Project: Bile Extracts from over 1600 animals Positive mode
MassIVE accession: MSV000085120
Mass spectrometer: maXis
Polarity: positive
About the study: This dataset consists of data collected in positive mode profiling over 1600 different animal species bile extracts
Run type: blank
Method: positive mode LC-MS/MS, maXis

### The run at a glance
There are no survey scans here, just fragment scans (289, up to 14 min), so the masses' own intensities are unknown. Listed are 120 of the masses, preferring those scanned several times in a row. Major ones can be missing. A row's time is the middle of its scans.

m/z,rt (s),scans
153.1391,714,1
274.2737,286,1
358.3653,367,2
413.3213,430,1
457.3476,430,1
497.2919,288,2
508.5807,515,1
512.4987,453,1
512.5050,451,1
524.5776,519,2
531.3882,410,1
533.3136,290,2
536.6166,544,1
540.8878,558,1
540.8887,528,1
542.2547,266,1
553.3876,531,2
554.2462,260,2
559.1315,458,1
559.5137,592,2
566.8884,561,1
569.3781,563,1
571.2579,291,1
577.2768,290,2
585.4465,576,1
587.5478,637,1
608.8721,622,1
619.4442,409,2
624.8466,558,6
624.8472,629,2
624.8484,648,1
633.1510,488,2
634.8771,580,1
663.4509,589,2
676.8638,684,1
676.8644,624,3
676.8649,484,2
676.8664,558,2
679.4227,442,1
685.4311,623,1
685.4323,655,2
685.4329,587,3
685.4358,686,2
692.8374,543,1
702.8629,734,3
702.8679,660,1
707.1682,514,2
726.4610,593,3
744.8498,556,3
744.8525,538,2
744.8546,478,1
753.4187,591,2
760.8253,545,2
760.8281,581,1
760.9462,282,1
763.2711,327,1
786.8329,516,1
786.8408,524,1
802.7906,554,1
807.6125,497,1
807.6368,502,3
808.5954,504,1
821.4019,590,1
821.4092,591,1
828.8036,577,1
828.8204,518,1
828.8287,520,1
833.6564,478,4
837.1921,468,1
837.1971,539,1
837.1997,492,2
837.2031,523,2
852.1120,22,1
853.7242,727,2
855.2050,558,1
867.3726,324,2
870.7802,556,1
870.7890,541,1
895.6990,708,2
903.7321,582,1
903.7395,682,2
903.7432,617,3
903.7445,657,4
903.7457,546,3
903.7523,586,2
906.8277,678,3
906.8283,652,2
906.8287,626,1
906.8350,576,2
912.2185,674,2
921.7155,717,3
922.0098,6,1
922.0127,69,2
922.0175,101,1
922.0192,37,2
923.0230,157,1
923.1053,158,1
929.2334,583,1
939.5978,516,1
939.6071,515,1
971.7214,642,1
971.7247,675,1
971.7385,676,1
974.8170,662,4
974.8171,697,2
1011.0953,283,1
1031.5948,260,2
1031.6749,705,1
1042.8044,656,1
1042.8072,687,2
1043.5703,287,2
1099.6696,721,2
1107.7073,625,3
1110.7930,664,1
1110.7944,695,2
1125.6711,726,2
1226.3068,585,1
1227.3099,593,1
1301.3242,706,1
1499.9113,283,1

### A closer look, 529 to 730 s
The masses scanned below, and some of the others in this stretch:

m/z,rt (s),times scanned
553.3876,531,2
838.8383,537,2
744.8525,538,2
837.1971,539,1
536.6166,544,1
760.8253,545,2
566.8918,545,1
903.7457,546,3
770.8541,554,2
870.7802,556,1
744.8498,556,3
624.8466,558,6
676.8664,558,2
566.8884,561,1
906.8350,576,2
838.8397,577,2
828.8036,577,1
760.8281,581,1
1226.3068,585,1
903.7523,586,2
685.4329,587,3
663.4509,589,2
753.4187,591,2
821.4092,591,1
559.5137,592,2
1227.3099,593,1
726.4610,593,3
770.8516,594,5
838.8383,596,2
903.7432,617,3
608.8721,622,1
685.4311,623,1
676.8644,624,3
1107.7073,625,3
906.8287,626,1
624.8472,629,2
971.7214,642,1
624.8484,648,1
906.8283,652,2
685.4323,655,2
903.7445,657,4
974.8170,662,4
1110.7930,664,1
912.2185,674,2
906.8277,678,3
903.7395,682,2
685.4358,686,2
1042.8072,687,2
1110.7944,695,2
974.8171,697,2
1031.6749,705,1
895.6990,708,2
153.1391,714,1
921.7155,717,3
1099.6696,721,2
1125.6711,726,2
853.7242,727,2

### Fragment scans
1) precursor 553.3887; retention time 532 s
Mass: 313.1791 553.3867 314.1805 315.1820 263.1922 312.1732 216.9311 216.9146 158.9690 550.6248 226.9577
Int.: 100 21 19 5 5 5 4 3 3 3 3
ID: Likely formula C30H58O5S ([M+Na]+, ion C30H58NaO5S+).
Possible structures for C30H58O5S [M+Na]+ (probability):
Didodecyl 3,3'-sulphinylbispropionate, CCCCCCCCCCCCOC(=O)CC[S+]([O-])CCC(=O)OCCCCCCCCCCCC: 0.37
something else: 0.63
Peak assignments:
313.1791 C15H30NaO3S+
553.3867 C30H58NaO5S+ precursor

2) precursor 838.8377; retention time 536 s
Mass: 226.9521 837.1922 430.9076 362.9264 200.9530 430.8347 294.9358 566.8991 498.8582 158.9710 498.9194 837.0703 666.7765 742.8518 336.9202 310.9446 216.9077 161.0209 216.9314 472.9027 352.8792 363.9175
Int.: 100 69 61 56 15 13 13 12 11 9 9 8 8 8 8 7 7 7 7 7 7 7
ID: Likely salt cluster ion. A better scan would help confirm this.

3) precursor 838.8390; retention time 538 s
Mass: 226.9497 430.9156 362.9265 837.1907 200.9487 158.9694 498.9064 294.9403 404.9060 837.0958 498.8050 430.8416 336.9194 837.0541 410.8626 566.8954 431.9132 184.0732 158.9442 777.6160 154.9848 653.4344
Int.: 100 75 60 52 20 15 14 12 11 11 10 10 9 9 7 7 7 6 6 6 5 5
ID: Likely salt cluster ion.

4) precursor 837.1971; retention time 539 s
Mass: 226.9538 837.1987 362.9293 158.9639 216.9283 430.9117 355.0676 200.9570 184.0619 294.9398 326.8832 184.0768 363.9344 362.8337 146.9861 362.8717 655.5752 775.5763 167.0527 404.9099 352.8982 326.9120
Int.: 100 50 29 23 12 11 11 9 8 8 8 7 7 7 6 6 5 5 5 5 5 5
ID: Likely siloxane background ion. A better scan would help confirm this.

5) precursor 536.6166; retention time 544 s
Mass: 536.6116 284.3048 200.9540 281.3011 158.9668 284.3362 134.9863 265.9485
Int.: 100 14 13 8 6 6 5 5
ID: Tentative composition C37H78N+. A better scan would help confirm this.

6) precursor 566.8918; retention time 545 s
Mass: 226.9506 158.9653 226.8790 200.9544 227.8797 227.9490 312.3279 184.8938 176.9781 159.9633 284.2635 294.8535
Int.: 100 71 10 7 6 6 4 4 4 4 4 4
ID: Likely salt cluster ion.

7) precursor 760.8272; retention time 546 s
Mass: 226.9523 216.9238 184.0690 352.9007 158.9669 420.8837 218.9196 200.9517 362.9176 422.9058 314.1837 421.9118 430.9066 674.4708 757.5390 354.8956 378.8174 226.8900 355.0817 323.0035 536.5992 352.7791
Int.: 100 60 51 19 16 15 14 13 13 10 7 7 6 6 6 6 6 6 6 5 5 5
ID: Reads as salt cluster ion (C10H10O20ClNa12+).

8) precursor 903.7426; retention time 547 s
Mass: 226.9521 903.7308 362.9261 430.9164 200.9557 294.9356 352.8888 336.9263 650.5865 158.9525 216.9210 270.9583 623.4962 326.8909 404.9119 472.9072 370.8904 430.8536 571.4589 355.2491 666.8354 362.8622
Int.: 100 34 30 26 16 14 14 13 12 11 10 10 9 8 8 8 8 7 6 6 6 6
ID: Tentative composition C57H100NaO6+. Another ion of the same compound would help confirm this. Some main peaks are unassigned, so the spectrum may be mixed.

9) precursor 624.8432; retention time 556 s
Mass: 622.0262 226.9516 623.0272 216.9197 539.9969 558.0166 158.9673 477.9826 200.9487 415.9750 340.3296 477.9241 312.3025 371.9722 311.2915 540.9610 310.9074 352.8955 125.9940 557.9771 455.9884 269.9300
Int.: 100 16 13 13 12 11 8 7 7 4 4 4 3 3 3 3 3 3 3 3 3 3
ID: Likely inorganic or metal-containing ion. A better scan would help confirm this.

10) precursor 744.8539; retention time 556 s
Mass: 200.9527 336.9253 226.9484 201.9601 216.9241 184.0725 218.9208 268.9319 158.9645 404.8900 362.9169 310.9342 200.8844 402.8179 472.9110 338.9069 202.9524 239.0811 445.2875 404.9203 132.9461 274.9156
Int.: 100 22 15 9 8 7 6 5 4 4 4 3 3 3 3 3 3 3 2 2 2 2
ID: Reads as salt cluster ion (C8H13O22PNa11+).

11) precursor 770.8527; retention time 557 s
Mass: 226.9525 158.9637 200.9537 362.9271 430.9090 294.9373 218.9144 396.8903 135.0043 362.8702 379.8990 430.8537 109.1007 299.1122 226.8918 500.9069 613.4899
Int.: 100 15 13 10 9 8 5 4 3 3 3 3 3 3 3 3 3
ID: Likely salt cluster ion.

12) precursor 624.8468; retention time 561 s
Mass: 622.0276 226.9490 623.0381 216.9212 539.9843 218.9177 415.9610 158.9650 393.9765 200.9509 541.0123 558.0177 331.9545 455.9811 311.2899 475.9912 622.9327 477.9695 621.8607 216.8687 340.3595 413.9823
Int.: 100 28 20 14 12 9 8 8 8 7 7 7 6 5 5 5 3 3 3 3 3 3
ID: Likely inorganic or metal-containing ion. A better scan would help confirm this.

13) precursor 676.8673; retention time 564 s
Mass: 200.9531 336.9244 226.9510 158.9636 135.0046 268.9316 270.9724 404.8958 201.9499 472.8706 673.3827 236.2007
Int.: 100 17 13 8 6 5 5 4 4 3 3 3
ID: Likely inorganic or metal-containing ion.

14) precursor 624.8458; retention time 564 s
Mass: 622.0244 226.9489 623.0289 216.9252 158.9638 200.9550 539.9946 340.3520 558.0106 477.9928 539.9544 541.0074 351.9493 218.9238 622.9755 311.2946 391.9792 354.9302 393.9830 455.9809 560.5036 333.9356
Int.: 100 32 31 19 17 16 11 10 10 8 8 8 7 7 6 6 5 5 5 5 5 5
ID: Likely inorganic or metal-containing ion. A better scan would help confirm this.

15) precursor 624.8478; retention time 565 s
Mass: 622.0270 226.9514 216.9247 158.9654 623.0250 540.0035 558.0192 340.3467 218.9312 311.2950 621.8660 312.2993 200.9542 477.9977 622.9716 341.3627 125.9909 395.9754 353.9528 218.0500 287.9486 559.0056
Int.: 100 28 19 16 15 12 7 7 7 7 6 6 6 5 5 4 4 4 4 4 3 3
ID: Likely inorganic or metal-containing ion. A better scan would help confirm this.

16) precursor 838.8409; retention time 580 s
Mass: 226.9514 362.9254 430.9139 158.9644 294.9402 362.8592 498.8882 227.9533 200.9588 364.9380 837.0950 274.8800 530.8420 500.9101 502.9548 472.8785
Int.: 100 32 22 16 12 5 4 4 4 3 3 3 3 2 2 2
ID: Likely salt cluster ion.

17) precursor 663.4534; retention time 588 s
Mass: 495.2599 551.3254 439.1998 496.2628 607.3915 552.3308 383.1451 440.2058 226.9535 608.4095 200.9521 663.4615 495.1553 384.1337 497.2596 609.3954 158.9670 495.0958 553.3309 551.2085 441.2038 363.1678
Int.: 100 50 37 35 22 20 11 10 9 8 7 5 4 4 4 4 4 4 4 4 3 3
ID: Likely Tris(2,4-di-tert-butylphenyl)phosphate, CC(C)(C)c1ccc(OP(=O)(Oc2ccc(C(C)(C)C)cc2C(C)(C)C)Oc2ccc(C(C)(C)C)cc2C(C)(C)C)c(C(C)(C)C)c1 (C42H63O4P, [M+H]+). Some main peaks are unassigned, so the spectrum may be mixed.

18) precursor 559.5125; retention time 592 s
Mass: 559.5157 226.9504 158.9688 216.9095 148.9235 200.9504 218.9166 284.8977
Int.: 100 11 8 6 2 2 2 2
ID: Likely inorganic or metal-containing ion.

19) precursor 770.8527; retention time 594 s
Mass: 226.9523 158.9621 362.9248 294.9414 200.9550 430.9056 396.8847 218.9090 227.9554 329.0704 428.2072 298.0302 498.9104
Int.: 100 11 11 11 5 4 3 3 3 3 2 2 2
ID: Likely salt cluster ion.

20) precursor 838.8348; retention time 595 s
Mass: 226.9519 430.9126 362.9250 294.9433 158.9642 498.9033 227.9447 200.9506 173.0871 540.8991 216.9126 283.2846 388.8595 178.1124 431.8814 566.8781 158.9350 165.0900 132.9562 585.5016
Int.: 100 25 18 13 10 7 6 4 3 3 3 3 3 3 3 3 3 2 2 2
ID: Likely salt cluster ion.

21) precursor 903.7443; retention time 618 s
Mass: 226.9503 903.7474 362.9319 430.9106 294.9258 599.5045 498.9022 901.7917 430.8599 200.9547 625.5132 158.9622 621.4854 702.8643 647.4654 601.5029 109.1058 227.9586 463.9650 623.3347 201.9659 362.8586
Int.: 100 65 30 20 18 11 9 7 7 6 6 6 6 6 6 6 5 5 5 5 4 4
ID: Tentative composition C59H99O6+. Some main peaks are unassigned, so the spectrum may be mixed.

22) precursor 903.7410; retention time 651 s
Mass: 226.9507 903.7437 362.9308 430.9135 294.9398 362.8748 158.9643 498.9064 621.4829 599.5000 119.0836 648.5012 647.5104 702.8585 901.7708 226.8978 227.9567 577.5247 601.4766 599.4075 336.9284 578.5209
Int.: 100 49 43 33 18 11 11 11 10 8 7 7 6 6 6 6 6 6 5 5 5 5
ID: Tentative composition C57H100NaO6+. Another ion of the same compound would help confirm this. Some main peaks are unassigned, so the spectrum may be mixed.

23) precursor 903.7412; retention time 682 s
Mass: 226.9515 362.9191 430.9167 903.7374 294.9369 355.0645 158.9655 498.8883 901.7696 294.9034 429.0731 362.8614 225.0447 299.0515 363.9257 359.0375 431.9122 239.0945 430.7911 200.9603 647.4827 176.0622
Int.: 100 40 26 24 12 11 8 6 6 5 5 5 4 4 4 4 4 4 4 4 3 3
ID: Tentative composition C57H100NaO6+. Another ion of the same compound would help confirm this. Some main peaks are unassigned, so the spectrum may be mixed.

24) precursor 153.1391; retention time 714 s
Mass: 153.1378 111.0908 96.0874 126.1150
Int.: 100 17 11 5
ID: Ion formula C9H17N2+; adduct and structure open.
Peak assignments:
111.0908 C6H11N2+
153.1378 C9H17N2+ precursor

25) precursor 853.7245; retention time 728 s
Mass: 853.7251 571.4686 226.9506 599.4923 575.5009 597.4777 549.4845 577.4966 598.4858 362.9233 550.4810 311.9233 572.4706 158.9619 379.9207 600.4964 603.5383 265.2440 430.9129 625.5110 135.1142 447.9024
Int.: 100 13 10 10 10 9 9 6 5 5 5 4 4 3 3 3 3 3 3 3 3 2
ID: Tentative composition C55H97O6+. A better scan would help confirm this.

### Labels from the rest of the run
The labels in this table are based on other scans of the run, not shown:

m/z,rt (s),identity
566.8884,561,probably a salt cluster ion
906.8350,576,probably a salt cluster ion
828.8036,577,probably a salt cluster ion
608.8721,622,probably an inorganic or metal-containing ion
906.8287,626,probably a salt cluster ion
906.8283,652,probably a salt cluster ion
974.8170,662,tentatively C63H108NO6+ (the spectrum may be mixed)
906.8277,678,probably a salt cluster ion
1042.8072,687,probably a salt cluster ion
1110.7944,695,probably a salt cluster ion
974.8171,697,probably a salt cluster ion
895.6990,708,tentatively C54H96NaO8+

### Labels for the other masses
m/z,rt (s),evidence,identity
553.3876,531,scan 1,probably C30H58O5S [M+Na]+
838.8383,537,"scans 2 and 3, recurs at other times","probably a salt cluster ion (perhaps background, or a peak's tail)"
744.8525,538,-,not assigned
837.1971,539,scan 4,probably a siloxane background ion
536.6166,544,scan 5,tentatively C37H78N+
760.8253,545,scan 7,probably a salt cluster ion
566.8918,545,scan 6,probably a salt cluster ion
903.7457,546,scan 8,tentatively C57H100NaO6+ (the spectrum may be mixed)
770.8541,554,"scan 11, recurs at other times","probably a salt cluster ion (perhaps background, or a peak's tail)"
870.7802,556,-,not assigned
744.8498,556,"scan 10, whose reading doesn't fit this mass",not assigned
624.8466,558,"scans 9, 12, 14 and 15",probably an inorganic or metal-containing ion
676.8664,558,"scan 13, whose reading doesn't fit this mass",not assigned
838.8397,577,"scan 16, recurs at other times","probably a salt cluster ion (perhaps background, or a peak's tail)"
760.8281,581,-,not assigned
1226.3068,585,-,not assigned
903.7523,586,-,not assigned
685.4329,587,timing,"probably [M+Na]+ of the molecule that gives 663.4509 (likely Tris(2,4-di-tert-butylphenyl)phosphate), usually a lab contaminant"
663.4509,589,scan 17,"likely Tris(2,4-di-tert-butylphenyl)phosphate, C42H63O4P [M+H]+ (the spectrum may be mixed), usually a lab contaminant"
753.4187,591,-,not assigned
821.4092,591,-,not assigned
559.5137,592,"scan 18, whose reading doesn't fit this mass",not assigned
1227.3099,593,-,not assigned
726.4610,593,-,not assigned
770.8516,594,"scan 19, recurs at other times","probably a salt cluster ion (perhaps background, or a peak's tail)"
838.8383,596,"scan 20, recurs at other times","probably a salt cluster ion (perhaps background, or a peak's tail)"
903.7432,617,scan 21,tentatively C59H99O6+ (the spectrum may be mixed)
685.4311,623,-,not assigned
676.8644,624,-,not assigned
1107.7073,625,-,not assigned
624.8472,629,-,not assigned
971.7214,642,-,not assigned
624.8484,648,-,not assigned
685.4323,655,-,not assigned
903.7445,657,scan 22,tentatively C57H100NaO6+ (the spectrum may be mixed)
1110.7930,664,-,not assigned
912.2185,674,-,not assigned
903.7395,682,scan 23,tentatively C57H100NaO6+ (the spectrum may be mixed)
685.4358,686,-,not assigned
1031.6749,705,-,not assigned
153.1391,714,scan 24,C9H17N2+
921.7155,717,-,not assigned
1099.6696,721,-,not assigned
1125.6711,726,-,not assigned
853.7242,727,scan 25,tentatively C55H97O6+

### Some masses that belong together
- At 589 s, 2 masses probably come from one molecule, likely Tris(2,4-di-tert-butylphenyl)phosphate (C42H63O4P), usually a lab contaminant: 663.4509 [M+H]+ and 685.4329 [M+Na]+.